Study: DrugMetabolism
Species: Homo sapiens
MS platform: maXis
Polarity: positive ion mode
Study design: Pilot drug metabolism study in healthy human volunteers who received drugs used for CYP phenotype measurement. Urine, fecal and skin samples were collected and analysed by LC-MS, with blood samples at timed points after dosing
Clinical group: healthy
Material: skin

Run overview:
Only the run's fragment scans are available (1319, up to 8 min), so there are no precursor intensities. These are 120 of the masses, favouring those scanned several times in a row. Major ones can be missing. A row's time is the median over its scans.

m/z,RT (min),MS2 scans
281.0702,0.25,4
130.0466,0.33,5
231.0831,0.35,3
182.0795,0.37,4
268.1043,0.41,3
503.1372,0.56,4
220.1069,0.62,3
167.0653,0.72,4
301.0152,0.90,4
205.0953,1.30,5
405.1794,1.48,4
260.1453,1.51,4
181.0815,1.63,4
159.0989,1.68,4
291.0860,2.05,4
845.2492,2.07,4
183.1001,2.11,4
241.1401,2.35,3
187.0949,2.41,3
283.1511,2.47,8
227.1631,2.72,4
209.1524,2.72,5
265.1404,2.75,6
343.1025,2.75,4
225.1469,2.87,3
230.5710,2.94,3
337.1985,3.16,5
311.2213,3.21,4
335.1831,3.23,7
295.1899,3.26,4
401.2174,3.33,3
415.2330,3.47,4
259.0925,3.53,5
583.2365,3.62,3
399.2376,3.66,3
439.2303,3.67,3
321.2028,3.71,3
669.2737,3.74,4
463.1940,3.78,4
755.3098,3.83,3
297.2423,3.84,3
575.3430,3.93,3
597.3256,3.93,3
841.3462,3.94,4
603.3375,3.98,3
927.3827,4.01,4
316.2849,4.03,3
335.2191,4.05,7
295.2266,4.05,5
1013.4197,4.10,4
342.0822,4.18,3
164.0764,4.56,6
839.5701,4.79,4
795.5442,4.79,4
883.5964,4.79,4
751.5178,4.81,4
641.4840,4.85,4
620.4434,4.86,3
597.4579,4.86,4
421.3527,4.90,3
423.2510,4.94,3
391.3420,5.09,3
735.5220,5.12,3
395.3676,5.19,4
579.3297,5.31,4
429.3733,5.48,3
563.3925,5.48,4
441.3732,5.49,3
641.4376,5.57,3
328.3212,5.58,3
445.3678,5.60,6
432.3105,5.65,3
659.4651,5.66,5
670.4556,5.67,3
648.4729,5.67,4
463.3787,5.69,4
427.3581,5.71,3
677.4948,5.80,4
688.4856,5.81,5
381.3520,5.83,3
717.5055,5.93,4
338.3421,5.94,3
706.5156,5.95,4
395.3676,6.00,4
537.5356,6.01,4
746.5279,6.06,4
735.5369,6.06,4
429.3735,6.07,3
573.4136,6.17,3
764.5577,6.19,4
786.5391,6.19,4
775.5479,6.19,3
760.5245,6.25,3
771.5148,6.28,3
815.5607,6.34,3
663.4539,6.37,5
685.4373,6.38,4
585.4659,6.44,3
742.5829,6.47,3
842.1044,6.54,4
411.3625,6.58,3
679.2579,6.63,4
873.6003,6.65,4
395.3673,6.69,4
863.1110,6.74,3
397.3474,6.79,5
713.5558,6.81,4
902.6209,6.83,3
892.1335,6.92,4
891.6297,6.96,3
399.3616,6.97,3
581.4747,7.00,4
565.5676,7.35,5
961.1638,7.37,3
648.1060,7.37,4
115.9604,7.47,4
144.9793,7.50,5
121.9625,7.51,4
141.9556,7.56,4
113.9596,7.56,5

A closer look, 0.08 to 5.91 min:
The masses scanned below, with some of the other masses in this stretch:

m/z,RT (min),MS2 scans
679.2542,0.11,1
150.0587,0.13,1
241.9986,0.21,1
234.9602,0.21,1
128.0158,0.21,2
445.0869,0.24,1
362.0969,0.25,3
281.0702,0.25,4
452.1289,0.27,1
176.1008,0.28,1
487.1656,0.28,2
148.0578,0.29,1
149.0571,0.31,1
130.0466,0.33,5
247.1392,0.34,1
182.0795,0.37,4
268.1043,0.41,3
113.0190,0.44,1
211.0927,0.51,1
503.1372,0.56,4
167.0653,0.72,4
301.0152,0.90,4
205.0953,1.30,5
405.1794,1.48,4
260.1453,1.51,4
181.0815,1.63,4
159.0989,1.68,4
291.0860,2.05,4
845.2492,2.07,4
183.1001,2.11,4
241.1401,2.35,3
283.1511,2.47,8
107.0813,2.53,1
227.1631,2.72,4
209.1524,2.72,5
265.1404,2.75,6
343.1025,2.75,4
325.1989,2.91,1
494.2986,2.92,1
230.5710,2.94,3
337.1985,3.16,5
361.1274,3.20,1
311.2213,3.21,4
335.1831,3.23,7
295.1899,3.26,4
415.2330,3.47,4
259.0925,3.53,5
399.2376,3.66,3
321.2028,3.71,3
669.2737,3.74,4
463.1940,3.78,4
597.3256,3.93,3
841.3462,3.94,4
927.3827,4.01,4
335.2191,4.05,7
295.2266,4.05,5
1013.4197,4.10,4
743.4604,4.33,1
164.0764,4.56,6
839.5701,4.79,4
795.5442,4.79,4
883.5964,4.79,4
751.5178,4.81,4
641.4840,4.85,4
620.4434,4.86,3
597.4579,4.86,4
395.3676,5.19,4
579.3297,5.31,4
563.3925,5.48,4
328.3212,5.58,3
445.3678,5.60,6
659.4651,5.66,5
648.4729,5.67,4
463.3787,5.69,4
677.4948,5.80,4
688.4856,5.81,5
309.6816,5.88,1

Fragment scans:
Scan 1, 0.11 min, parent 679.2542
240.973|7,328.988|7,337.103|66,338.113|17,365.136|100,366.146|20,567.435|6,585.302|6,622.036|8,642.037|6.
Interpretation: Candidate ion formulas, none certain: C26H48O18P+, score 0.15.

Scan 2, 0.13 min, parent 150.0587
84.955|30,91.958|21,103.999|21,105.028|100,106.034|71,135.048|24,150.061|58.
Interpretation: Tentative composition C4H9N2O4+. What was isolated is the M+1 isotope of that ion.

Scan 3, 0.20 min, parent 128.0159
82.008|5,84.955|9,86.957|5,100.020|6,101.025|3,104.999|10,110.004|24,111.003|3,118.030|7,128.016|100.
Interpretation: [M+H]+ of C5H5NOS; best candidate, uncertain: Pyrithione, On1ccccc1=S.

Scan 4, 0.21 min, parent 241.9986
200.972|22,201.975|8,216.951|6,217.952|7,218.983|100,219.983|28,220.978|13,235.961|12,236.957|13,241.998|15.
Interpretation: Likely inorganic or metal-containing ion.

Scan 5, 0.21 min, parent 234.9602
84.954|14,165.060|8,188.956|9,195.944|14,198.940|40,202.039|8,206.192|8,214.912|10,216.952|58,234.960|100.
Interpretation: Tentative composition C7H8BrO4+. This scan alone may not settle the call.

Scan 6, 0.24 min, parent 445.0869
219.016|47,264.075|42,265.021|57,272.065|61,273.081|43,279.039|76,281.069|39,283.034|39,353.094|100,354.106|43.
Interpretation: Likely metal adduct ion. This scan alone may not settle the call.

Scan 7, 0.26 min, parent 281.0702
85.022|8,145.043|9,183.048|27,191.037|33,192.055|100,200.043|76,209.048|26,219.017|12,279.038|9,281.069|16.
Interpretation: Reads as calcium adduct ion (CaC12H17O5+).

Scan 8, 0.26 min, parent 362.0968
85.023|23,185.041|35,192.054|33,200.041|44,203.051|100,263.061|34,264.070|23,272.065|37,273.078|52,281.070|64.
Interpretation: Precursor loses C6H10O5 to 200.041.

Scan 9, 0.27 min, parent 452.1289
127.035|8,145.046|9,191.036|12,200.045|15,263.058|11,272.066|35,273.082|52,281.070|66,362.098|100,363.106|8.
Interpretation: Candidate ion formulas, none certain: C19H22N3O10+, score 0.21. Precursor loses C6H12O6 to 272.066.

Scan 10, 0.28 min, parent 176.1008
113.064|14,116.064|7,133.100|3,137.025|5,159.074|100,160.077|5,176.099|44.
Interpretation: [M+H]+ of C6H13N3O3; best candidate, uncertain: Citrulline, NC(=O)NCCCC(N)C(=O)O. This scan alone may not settle the call.
Peak assignments: m/z 159.074 C6H11N2O3+ loss of NH3
Structure candidates for C6H13N3O3 [M+H]+, most likely first: Citrulline, NC(=O)NCCCC(N)C(=O)O 66%; something else 34%

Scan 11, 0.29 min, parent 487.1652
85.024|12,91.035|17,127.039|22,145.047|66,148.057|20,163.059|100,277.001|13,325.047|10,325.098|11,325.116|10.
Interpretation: Ion C18H31O15+, likely [M+H]+ of C18H30O15; structure open.
Peak assignments: m/z 127.039 C6H7O3+; m/z 163.059 C6H11O5+

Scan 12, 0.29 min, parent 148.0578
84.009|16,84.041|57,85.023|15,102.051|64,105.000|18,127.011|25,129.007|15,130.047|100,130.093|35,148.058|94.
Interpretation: Composition C3H11NNaO4+; not identified further. This ion alone may not settle the call.

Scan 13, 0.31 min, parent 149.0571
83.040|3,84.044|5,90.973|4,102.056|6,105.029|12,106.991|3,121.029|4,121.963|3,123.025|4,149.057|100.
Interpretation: By mass alone: 102.056 C4H8NO2+.

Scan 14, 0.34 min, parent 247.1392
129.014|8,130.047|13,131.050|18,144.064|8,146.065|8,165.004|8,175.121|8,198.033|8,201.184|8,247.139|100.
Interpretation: Tentative composition C9H19N4O4+. This scan alone may not settle the call.

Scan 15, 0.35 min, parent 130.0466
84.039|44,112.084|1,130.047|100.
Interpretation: Composition C3H9NNaO3+; not identified further. This scan alone may not settle the call.

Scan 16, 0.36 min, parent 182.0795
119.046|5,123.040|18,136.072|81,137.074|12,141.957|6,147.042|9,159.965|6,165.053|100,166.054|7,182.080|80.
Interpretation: Composition C9H12NO3+; not identified further. This scan alone may not settle the call.

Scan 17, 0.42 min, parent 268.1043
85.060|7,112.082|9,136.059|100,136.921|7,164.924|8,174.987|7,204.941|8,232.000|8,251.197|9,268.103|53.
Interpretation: [M+H]+ of C10H13N5O4; a weak lead is Adenosine, Nc1ncnc2c1ncn2C1OC(CO)C(O)C1O or something close to it. This scan alone may not settle the call.
Peak assignments: m/z 136.059 C4H10NO4+; m/z 268.103 C10H14N5O4+ precursor
Structure candidates for C10H13N5O4 [M+H]+, most likely first: Adenosine, Nc1ncnc2c1ncn2C1OC(CO)C(O)C1O 47%; 5-[(6-aminopurin-9-yl)methyl]oxolane-2,3,4-triol, Nc1ncnc2c1ncn2CC1OC(O)C(O)C1O 3%; something else 50%

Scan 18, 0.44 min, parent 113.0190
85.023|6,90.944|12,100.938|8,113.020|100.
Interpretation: Likely inorganic or metal-containing ion. This scan alone may not settle the call.

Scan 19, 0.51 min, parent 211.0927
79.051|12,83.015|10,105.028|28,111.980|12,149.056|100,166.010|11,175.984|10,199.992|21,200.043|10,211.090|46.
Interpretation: Tentative composition C9H16NaO4+. This scan alone may not settle the call.
Peak assignments: m/z 149.056 C7H10NaO2+ loss of C2H6O2

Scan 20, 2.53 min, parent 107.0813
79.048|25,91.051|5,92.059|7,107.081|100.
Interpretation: Ion C3H11N2O2+, likely [M+H]+ of C3H10N2O2; structure open.
Peak assignments: m/z 91.051 C2H7N2O2+ loss of CH4; m/z 107.081 C3H11N2O2+ precursor
Structure candidates for C3H10N2O2 [M+H]+, most likely first: amino(ethylamino)methanediol, CCNC(N)(O)O 26%; 1-amino-1-aminooxypropan-1-ol, CCC(N)(O)ON 4%; something else 70%

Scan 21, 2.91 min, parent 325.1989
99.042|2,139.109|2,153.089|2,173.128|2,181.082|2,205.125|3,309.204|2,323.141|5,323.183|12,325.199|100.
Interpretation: Tentative composition C16H30NaO5+. This scan alone may not settle the call.

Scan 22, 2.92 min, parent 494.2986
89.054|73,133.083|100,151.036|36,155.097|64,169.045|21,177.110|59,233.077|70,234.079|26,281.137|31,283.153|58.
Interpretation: Tentative composition C27H44NO5S+. This scan alone may not settle the call. Much of the strong signal is not assigned to this ion.

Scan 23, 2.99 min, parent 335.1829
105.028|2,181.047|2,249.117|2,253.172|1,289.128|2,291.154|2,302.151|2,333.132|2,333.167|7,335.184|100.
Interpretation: Composition C17H28NaO5+; not identified further. This ion alone may not settle the call.

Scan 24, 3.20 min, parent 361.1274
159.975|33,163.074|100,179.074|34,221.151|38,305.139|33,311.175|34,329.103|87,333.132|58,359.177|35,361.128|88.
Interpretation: Precursor loses CO to 333.132, CH4O to 329.103.

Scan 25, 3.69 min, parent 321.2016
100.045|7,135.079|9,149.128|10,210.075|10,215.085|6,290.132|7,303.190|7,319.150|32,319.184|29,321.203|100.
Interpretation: Precursor loses H2O to 303.190.

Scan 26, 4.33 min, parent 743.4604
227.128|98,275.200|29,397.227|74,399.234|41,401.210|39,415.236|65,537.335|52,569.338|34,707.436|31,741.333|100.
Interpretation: Precursor loses 2 H2O to 707.436.

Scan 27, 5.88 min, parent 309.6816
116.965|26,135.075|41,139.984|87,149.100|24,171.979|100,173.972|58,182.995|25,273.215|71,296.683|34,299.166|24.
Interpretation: No annotation.

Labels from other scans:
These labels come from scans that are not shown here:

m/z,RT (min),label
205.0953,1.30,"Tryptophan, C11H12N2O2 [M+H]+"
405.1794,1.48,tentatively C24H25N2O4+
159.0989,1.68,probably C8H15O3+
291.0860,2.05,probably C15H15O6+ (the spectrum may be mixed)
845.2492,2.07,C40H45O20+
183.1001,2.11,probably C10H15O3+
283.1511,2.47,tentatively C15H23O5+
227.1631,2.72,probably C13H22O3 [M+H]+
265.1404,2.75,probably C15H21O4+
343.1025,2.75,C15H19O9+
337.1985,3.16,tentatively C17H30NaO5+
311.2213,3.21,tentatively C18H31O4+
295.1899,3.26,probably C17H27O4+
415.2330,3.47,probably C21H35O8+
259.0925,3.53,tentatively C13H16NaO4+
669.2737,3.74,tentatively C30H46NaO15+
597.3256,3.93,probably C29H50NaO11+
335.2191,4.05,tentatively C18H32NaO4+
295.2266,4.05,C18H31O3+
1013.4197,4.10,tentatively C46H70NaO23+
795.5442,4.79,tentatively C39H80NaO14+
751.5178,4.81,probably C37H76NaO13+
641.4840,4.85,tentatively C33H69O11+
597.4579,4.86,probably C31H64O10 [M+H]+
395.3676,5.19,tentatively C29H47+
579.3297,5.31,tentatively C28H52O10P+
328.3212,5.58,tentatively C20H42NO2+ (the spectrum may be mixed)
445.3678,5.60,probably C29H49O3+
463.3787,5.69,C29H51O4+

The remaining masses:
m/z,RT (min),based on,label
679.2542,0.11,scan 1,unlabelled
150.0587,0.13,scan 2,perhaps an isotope peak of C4H9N2O4+
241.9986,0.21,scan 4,probably an inorganic or metal-containing ion
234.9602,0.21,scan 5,tentatively C7H8BrO4+
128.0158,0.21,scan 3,"tentatively Pyrithione, C5H5NOS [M+H]+"
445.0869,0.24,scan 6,probably a metal adduct ion
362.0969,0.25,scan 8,unlabelled
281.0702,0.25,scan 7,probably a calcium adduct ion
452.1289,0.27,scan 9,unlabelled
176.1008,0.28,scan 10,"tentatively Citrulline, C6H13N3O3 [M+H]+"
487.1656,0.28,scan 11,probably C18H30O15 [M+H]+
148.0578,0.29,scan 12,probably C3H11NNaO4+
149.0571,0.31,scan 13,unlabelled
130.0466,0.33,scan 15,probably C3H9NNaO3+
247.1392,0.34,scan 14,tentatively C9H19N4O4+
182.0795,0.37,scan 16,probably C9H12NO3+
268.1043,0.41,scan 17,"tentatively Adenosine or an isomer, C10H13N5O4 [M+H]+"
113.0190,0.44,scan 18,probably an inorganic or metal-containing ion
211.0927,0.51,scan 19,tentatively C9H16NaO4+
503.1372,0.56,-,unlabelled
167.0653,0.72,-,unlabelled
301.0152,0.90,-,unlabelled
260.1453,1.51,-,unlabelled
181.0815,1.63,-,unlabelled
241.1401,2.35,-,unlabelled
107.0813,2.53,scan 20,probably C3H10N2O2 [M+H]+
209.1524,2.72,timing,probably [M+H-H2O]+ of the molecule that gives 227.1631 (C13H22O3)
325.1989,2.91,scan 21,tentatively C16H30NaO5+
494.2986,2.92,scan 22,tentatively C27H44NO5S+ (the spectrum may be mixed)
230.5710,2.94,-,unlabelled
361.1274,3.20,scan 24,unlabelled
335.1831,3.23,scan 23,probably C17H28NaO5+
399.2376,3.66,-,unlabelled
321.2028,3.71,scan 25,unlabelled
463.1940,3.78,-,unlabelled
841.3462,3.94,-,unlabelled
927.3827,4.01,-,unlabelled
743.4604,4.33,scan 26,unlabelled
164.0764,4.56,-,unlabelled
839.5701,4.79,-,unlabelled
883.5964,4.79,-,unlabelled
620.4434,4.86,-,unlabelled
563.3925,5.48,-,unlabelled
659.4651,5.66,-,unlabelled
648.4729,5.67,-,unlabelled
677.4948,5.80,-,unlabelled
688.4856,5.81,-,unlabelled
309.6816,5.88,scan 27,unlabelled

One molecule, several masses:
- At 2.72 min, 2 masses probably come from one molecule, C13H22O3: 227.1631 [M+H]+ and 209.1524 [M+H-H2O]+.